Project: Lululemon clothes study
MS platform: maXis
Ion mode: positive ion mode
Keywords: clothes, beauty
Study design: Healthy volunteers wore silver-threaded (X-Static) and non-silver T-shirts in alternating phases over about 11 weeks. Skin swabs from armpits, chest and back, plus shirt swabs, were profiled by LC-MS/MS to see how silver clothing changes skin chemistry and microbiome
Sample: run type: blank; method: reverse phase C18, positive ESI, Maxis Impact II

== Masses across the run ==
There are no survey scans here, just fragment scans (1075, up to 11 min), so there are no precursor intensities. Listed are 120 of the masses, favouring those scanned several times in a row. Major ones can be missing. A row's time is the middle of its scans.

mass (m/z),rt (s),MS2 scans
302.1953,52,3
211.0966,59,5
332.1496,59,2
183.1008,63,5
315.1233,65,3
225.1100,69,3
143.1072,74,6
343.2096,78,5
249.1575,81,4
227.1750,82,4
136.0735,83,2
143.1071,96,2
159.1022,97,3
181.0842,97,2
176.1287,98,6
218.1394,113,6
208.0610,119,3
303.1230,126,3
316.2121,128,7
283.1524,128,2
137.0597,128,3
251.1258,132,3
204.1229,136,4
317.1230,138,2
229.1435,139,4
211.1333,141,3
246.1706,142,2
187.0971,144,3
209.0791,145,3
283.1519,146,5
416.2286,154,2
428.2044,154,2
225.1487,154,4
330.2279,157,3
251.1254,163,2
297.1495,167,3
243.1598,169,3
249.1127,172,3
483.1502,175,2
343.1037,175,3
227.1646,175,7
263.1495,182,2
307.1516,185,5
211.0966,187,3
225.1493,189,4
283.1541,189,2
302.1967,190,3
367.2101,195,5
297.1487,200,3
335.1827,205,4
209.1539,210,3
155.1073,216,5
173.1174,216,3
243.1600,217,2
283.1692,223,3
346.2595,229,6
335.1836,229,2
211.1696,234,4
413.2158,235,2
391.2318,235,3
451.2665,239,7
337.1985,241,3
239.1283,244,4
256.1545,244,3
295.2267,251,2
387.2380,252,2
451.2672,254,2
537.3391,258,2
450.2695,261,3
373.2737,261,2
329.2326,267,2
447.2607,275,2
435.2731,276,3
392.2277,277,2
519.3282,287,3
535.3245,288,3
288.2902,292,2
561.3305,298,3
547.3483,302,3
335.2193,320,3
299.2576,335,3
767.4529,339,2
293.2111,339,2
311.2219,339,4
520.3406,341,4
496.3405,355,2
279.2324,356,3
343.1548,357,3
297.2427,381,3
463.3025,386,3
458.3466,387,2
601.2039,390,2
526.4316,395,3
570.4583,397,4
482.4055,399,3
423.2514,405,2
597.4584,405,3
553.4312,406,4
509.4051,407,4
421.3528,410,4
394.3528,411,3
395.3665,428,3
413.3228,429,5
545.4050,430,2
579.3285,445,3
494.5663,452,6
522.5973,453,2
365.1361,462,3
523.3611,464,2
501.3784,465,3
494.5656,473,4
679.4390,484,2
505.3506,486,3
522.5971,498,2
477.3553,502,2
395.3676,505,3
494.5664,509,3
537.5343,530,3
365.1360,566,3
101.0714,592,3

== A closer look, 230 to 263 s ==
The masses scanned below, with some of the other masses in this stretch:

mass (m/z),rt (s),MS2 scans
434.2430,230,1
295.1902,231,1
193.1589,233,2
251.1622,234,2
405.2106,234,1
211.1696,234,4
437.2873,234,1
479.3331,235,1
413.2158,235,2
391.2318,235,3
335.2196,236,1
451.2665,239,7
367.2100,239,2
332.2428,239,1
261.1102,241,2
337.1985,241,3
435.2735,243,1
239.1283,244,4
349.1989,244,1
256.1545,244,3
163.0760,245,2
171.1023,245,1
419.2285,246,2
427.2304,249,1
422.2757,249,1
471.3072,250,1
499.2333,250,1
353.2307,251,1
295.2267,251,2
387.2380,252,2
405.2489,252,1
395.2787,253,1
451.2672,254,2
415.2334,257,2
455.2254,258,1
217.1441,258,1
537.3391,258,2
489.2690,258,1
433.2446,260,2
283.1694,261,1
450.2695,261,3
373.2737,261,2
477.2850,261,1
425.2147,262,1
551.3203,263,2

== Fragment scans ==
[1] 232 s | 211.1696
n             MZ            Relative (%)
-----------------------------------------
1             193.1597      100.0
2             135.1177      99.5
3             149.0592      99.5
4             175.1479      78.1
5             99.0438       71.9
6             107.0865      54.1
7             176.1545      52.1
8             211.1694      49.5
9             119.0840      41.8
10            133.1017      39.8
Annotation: The ion is C13H23O2+.

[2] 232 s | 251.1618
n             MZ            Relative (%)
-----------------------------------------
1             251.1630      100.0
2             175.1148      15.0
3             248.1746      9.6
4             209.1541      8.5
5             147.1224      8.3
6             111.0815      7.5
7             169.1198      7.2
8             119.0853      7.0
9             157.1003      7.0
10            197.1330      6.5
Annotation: Best ion formula, uncertain: C15H23O3+. This scan alone may not settle the call.

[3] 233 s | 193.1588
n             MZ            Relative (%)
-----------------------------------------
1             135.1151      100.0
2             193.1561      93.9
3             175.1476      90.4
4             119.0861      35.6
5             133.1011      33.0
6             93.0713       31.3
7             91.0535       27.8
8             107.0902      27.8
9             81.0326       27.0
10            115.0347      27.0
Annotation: Formula candidates: C13H21O+ 0.88. Under C13H21O+: assigned ions: 175.1476 C13H19+, 135.1151 C10H15+, 133.1011 C10H13+, 119.0861 C9H11+, 93.0713 C7H9+, 91.0535 C7H7+, 81.0326 C5H5O+. Losses from the precursor: H2O to 175.1476.

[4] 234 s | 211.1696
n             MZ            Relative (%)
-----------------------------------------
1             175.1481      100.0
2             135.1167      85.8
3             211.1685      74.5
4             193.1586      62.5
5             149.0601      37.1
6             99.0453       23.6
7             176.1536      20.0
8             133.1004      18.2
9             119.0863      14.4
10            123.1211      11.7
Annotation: C13H23O2+; most likely C13H22O2 as [M+H]+. No structure assigned.
Annotated peaks:
- m/z 211.1685 C13H23O2+ (precursor)
- m/z 193.1586 C13H21O+
- m/z 175.1481 C13H19+
- m/z 135.1167 C10H15+
- m/z 133.1004 C10H13+
- m/z 99.0453 C5H7O2+

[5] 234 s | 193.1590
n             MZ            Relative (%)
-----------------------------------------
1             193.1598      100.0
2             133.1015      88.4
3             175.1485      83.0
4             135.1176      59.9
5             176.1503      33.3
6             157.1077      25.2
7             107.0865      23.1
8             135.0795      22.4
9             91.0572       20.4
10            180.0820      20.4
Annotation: Comes out with scan 4, and together they fit one molecule, C13H22O2, as [M+H]+ there and [M+H-H2O]+ here. The ion is then C13H21O+.
Annotated peaks:
- m/z 193.1598 C13H21O+ (precursor)
- m/z 175.1485 C13H19+
- m/z 135.1176 C10H15+
- m/z 135.0795 C9H11O+
- m/z 133.1015 C10H13+
- m/z 107.0865 C8H11+
Structure candidates for C13H20O [M+H]+, most likely first:
- Ionone, CC(=O)C=CC1C(C)=CCCC1(C)C: 9%
- 1-(3-methyl-6-prop-1-en-2-ylcyclohex-2-en-1-yl)propan-2-one, C=C(C)C1CCC(C)=CC1CC(C)=O: 5%
- pseudoionone, CC(=O)C=CC=C(C)CCC=C(C)C: 3%
- other: 83%

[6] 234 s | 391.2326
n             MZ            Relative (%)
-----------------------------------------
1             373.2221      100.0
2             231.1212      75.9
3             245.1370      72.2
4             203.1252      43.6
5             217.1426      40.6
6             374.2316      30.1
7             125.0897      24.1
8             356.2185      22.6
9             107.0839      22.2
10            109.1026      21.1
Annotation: Tentatively Lubiprostone, CCCCC(F)(F)C1(O)CCC2C(CC(=O)C2CCCCCCC(=O)O)O1 (C20H32F2O5, [M+H]+). This scan alone may not settle the call.
Annotated peaks:
- m/z 373.2221 C20H31F2O4+
- m/z 217.1426 C11H21O4+
- m/z 109.1026 C8H13+
- m/z 107.0839 C8H11+
Structure candidates for C20H32F2O5 [M+H]+, most likely first:
- Lubiprostone, CCCCC(F)(F)C1(O)CCC2C(CC(=O)C2CCCCCCC(=O)O)O1: 52%
- other: 48%

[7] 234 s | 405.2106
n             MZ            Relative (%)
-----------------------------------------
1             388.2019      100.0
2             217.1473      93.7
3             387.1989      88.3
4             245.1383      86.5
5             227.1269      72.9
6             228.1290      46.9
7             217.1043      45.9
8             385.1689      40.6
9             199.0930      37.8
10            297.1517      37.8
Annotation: Formula only (level 4): C24H25FN4O, [M+H]+.
Annotated peaks:
- m/z 387.1989 C24H24FN4+
- m/z 297.1517 C17H18FN4+
- m/z 245.1383 C13H17N4O+
- m/z 227.1269 C13H15N4+
- m/z 217.1043 C14H14FO+
- m/z 199.0930 C14H12F+

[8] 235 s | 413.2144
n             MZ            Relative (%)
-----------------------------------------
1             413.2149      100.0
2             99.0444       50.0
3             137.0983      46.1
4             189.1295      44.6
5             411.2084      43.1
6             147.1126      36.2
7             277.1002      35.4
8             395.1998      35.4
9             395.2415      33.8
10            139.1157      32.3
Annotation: Appears at about the same time as scan 6, and together they fit one molecule, C20H32F2O5, as [M+H]+ there and [M+Na]+ here. Without that clue: Best ion formula, uncertain: C19H34NaO8+.
Annotated peaks:
- m/z 395.1998 C19H32NaO7+
- m/z 189.1295 C13H17O+
- m/z 99.0444 C5H7O2+

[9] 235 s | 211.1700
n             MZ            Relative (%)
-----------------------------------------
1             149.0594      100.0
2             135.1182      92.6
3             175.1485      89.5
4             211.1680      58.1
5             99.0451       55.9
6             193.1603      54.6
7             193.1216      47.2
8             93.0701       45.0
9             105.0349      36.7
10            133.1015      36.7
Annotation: Best ion formula, uncertain: C13H23O2+.
Annotated peaks:
- m/z 211.1680 C13H23O2+ (precursor)
- m/z 193.1603 C13H21O+
- m/z 175.1485 C13H19+
- m/z 135.1182 C10H15+
- m/z 133.1015 C10H13+
- m/z 99.0451 C5H7O2+
- m/z 93.0701 C7H9+
Structure candidates for C13H22O2 [M+H]+, most likely first:
- Octahydro-2,5,5,8a-tetramethyl-7H-1-benzopyran-7-one, CC1CCC2C(C)(C)CC(=O)CC2(C)O1: 9%
- 6,7,9,10-tetramethyl-1-oxaspiro[4.5]decan-2-one, CC1CC(C)C(C)C2(CCC(=O)O2)C1C: 5%
- 6-methyl-2-(2-oxopropyl)-3-propan-2-ylcyclohexan-1-one, CC(=O)CC1C(=O)C(C)CCC1C(C)C: 3%
- other: 83%

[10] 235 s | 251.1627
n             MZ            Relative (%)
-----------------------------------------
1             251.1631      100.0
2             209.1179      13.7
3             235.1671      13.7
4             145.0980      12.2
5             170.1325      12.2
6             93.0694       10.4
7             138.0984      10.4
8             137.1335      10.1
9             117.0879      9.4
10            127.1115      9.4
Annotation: Best ion formula, uncertain: C15H23O3+. This scan alone may not settle the call.

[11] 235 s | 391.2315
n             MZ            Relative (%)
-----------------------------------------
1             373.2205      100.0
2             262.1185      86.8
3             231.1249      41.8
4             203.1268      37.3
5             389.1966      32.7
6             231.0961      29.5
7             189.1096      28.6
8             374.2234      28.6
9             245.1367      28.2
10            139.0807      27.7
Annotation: The ion is C19H35O8+. This scan alone may not settle the call.

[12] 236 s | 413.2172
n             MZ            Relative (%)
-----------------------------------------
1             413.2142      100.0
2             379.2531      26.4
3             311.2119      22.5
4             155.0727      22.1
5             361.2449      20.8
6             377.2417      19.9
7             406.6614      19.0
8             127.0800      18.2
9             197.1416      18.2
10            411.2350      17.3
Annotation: Appears at about the same time as scan 6, and the two masses fit one molecule, C20H32F2O5, as [M+H]+ there and [M+Na]+ here. From this scan alone: The ion is C19H34NaO8+. This ion alone may not settle the call. Much of the strong signal is not assigned to this ion.

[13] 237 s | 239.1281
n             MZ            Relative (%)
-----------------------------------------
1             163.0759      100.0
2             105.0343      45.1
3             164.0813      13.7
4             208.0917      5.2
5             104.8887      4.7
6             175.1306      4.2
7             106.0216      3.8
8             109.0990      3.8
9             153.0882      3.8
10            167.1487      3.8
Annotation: C13H19O4+; most likely C13H18O4 as [M+H]+. No structure assigned. Likely class: Benzene and substituted derivatives. This scan alone may not settle the call.
Annotated peaks:
- m/z 163.0759 C10H11O2+
- m/z 105.0343 C7H5O+
Structure candidates for C13H18O4 [M+H]+, most likely first:
- 1-(2-hydroxypropoxy)propan-2-yl benzoate, CC(O)COCC(C)OC(=O)c1ccccc1: 17%
- 1-(1-hydroxypropan-2-yloxy)propan-2-yl benzoate, CC(CO)OCC(C)OC(=O)c1ccccc1: 8%
- 2-(2-hydroxypropoxy)propyl benzoate, CC(O)COC(C)COC(=O)c1ccccc1: 8%
- 3-(3-hydroxypropoxy)propyl benzoate, O=C(OCCCOCCCO)c1ccccc1: 5%
- 2-(1-hydroxypropan-2-yloxy)propyl benzoate, CC(CO)OC(C)COC(=O)c1ccccc1: 4%
- other: 58%

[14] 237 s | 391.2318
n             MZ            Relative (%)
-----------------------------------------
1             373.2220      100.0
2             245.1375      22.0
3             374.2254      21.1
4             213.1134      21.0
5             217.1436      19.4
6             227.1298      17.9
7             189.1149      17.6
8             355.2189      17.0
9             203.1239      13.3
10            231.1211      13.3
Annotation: Best ion formula, uncertain: C19H35O8+.
Annotated peaks:
- m/z 373.2220 C19H33O7+
- m/z 245.1375 C12H21O5+
- m/z 231.1211 C11H19O5+
- m/z 227.1298 C12H19O4+
- m/z 217.1436 C11H21O4+
- m/z 213.1134 C11H17O4+

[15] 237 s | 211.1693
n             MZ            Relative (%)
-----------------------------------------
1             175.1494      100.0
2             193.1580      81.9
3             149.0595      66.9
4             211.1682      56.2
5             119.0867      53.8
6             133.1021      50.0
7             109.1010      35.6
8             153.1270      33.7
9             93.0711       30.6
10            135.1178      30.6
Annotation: The ion is C13H23O2+.

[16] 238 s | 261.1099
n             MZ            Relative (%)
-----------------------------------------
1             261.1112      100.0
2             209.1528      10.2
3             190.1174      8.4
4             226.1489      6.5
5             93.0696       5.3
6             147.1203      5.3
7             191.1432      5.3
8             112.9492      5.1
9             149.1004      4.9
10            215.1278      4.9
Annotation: Best ion formula, uncertain: C13H18NaO4+. This ion alone may not settle the call.

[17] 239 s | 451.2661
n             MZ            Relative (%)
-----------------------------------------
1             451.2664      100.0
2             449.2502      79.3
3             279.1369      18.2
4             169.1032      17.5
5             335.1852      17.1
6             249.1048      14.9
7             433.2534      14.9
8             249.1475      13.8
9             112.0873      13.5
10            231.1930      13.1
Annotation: Losses from the precursor: H2O to 433.2534.

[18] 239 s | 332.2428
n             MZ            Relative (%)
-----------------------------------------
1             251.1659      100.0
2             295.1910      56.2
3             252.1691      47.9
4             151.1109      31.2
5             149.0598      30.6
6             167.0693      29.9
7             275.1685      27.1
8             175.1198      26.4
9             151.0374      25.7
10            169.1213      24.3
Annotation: Best ion formula, uncertain: C17H34NO5+. This ion alone may not settle the call. Much of the strong signal is not assigned to this ion.

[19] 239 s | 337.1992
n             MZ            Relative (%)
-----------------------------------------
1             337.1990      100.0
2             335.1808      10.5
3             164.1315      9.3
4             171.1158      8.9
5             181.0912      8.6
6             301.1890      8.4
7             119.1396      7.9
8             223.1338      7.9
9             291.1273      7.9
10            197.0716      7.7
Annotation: Best ion formula, uncertain: C15H25N6O3+. This scan alone may not settle the call.
Annotated peaks:
- m/z 337.1990 C15H25N6O3+ (precursor)
- m/z 197.0716 C12H9N2O+

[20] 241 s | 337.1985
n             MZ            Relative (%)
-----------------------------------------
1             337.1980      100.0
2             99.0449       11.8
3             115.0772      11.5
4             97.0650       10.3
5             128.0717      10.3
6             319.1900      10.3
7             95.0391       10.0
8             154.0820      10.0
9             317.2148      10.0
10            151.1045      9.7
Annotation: [M+H]+ of C15H24N6O3, probably C1CN(c2nc(N3CCOCC3)nc(N3CCOCC3)n2)CCO1. This scan alone may not settle the call.
Annotated peaks:
- m/z 337.1980 C15H25N6O3+ (precursor)
- m/z 319.1900 C15H23N6O2+
- m/z 128.0717 C6H10NO2+
- m/z 115.0772 C6H11O2+
- m/z 99.0449 C5H7O2+
- m/z 97.0650 C6H9O+
Structure candidates for C15H24N6O3 [M+H]+, most likely first:
- C1CN(c2nc(N3CCOCC3)nc(N3CCOCC3)n2)CCO1: 70%
- other: 30%

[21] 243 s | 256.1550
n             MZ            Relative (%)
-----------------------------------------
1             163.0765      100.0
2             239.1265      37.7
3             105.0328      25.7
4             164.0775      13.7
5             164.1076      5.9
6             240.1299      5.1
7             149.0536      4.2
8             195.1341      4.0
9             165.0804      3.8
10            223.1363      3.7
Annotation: Comes out with scan 13, and together they fit one molecule, C13H18O4, as [M+H]+ there and [M+NH4]+ here. So this ion is probably C13H22NO4+.
Annotated peaks:
- m/z 239.1265 C13H19O4+
- m/z 164.1076 C10H14NO+
- m/z 163.0765 C10H11O2+
- m/z 105.0328 C7H5O+

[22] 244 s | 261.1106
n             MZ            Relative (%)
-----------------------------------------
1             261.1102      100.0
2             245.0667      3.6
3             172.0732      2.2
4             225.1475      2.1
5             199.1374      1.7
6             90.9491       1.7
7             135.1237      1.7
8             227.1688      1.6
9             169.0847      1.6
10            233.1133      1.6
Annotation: The ion is C13H18NaO4+. This ion alone may not settle the call.

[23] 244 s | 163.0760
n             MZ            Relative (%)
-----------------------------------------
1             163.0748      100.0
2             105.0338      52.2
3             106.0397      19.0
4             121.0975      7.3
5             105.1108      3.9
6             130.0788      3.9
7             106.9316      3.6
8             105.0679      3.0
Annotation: Best ion formula, uncertain: C10H11O2+. Possibly formed in the source.
Annotated peaks:
- m/z 163.0748 C10H11O2+ (precursor)
- m/z 105.0338 C7H5O+

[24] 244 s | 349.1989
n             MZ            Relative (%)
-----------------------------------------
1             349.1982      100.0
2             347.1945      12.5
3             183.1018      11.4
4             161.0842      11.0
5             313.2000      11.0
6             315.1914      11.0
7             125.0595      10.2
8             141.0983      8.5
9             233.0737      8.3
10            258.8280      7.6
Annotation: Best ion formula, uncertain: C20H29O5+. This scan alone may not settle the call.

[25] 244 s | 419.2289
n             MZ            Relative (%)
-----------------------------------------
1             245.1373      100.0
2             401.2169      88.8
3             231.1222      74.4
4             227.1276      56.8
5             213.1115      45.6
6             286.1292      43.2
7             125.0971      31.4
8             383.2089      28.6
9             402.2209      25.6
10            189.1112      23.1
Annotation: Best ion formula, uncertain: C20H35O9+.
Annotated peaks:
- m/z 401.2169 C20H33O8+
- m/z 383.2089 C20H31O7+
- m/z 245.1373 C12H21O5+
- m/z 231.1222 C11H19O5+
- m/z 227.1276 C12H19O4+
- m/z 213.1115 C11H17O4+
- m/z 189.1112 C9H17O4+
- m/z 125.0971 C8H13O+

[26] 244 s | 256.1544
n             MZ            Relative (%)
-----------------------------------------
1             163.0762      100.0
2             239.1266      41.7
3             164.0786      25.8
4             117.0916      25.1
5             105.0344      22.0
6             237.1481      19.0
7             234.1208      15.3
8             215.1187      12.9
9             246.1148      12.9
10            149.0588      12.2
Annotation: Comes out with scan 13, and the two masses fit one molecule, C13H18O4, as [M+H]+ there and [M+NH4]+ here. The ion is then C13H22NO4+.
Annotated peaks:
- m/z 239.1266 C13H19O4+
- m/z 163.0762 C10H11O2+
- m/z 117.0916 C6H13O2+
- m/z 105.0344 C7H5O+

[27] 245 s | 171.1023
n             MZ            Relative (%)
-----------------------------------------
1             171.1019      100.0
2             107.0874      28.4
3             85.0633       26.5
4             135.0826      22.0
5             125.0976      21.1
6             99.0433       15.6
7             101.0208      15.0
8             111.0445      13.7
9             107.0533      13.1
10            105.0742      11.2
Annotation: C9H15O3+; most likely C9H14O3 as [M+H]+. No structure assigned. This scan alone may not settle the call.
Annotated peaks:
- m/z 171.1019 C9H15O3+ (precursor)
- m/z 125.0976 C8H13O+
- m/z 111.0445 C6H7O2+
- m/z 107.0874 C8H11+
- m/z 99.0433 C5H7O2+
- m/z 85.0633 C5H9O+

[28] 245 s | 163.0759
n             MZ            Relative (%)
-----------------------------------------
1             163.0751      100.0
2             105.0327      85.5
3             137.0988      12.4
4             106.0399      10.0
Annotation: Best ion formula, uncertain: C10H11O2+. Possibly formed in the source.
Annotated peaks:
- m/z 163.0751 C10H11O2+ (precursor)
- m/z 105.0327 C7H5O+

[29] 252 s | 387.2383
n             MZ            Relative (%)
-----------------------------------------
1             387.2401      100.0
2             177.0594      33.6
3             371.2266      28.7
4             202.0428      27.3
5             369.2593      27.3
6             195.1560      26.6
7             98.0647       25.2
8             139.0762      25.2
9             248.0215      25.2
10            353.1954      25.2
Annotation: The ion is C20H35O7+. This ion alone may not settle the call. Much of the strong signal is not assigned to this ion.

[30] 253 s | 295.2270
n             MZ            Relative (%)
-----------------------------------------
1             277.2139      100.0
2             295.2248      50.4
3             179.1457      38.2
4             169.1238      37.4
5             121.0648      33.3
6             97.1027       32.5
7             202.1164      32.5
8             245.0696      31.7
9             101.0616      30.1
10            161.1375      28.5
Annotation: The ion is C18H31O3+. Much of the strong signal is not assigned to this ion.

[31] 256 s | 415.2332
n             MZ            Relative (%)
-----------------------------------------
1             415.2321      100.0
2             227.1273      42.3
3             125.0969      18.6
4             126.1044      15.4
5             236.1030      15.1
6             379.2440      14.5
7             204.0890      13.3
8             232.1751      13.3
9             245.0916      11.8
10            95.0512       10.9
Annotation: The ion is C21H35O8+. This scan alone may not settle the call.

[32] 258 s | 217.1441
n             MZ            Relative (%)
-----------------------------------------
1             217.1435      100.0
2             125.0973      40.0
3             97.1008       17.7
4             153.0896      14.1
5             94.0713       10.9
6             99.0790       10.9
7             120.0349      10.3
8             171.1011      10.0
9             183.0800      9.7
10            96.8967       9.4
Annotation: Best ion formula, uncertain: C11H21O4+.
Annotated peaks:
- m/z 217.1435 C11H21O4+ (precursor)
- m/z 171.1011 C9H15O3+
- m/z 153.0896 C9H13O2+
- m/z 125.0973 C8H13O+
- m/z 99.0790 C6H11O+
- m/z 97.1008 C7H13+
Structure candidates for C11H20O4 [M+H]+, most likely first:
- azelaic acid monoethyl ester, CCOC(=O)CCCCCCCC(=O)O: 19%
- other: 81%

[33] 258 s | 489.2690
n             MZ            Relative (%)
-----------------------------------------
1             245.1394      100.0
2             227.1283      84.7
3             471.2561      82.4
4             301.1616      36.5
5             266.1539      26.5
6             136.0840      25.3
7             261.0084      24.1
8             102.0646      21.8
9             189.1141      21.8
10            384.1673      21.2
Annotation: Possibly a dimer of the ion at 245.1394. Formula candidates: C25H37N4O6+ 0.19. Losses from the precursor: H2O to 471.2561. Low-mass fragments fit 102.0646 C3H8N3O+.

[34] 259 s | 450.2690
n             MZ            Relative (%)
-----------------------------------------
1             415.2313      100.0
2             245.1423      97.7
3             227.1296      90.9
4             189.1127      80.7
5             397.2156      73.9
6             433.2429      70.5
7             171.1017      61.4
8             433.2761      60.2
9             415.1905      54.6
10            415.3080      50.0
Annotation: The ion is C21H40NO9+. This scan alone may not settle the call.
Annotated peaks:
- m/z 433.2429 C21H37O9+
- m/z 415.2313 C21H35O8+
- m/z 227.1296 C12H19O4+
- m/z 189.1127 C9H17O4+
- m/z 171.1017 C9H15O3+

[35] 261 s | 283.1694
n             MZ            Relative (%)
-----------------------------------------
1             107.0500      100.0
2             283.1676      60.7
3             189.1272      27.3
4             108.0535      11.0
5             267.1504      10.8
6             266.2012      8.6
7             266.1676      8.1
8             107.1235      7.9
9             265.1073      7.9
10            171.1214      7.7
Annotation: C19H23O2+; most likely C19H22O2 as [M+H]+. No structure assigned.
Annotated peaks:
- m/z 189.1272 C13H17O+
- m/z 107.0500 C7H7O+

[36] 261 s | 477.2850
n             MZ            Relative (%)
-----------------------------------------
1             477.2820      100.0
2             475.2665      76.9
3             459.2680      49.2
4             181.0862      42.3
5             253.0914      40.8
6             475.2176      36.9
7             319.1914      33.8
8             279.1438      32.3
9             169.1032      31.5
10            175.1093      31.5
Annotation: Best ion formula, uncertain: C27H41O7+. The call may need more than this one scan. Much of the strong signal is not assigned to this ion.

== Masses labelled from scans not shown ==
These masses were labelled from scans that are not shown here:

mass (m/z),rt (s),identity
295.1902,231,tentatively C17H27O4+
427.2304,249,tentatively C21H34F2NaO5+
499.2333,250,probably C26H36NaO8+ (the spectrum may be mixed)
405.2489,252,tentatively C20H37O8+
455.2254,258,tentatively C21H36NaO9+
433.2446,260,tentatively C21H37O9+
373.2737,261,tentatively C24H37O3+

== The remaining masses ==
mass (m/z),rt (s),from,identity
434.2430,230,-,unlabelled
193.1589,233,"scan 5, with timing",probably [M+H-H2O]+ of the molecule that gives 211.1696 (C13H22O2)
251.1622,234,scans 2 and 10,tentatively C15H23O3+
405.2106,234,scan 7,probably C24H25FN4O [M+H]+
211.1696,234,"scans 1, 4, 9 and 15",probably C13H22O2 [M+H]+
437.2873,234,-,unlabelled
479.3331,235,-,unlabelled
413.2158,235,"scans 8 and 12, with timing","tentatively C19H34NaO8+, though it may just be [M+Na]+ of the molecule that gives 391.2318 (tentatively Lubiprostone)"
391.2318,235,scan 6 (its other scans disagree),"tentatively Lubiprostone, C20H32F2O5 [M+H]+"
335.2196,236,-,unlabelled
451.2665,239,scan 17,unlabelled
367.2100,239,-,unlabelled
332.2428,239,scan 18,tentatively C17H34NO5+ (the spectrum may be mixed)
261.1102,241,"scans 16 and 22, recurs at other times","tentatively C13H18NaO4+ (perhaps background, or a peak's tail)"
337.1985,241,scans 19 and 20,"likely C1CN(c2nc(N3CCOCC3)nc(N3CCOCC3)n2)CCO1, C15H24N6O3 [M+H]+, usually a lab contaminant"
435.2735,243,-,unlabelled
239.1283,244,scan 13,probably C13H18O4 [M+H]+
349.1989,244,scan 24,tentatively C20H29O5+
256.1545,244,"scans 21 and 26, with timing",probably [M+NH4]+ of the molecule that gives 239.1283 (C13H18O4)
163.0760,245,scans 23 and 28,tentatively C10H11O2+
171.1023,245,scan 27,probably C9H14O3 [M+H]+
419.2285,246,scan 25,tentatively C20H35O9+
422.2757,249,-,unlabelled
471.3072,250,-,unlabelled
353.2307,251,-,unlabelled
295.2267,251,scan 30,probably C18H31O3+ (the spectrum may be mixed)
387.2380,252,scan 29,probably C20H35O7+ (the spectrum may be mixed)
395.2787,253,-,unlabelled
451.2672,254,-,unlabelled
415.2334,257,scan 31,probably C21H35O8+
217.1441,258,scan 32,tentatively C11H21O4+
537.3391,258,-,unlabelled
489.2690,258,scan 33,unlabelled
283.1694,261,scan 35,probably C19H22O2 [M+H]+
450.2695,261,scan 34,probably C21H40NO9+
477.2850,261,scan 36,tentatively C27H41O7+ (the spectrum may be mixed)
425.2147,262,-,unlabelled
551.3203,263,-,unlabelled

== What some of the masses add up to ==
- At 234 s, 2 masses probably come from one molecule, C13H22O2: 211.1696 [M+H]+ and 193.1589 [M+H-H2O]+.
- At 244 s, 2 masses probably come from one molecule, C13H18O4: 239.1283 [M+H]+ and 256.1545 [M+NH4]+.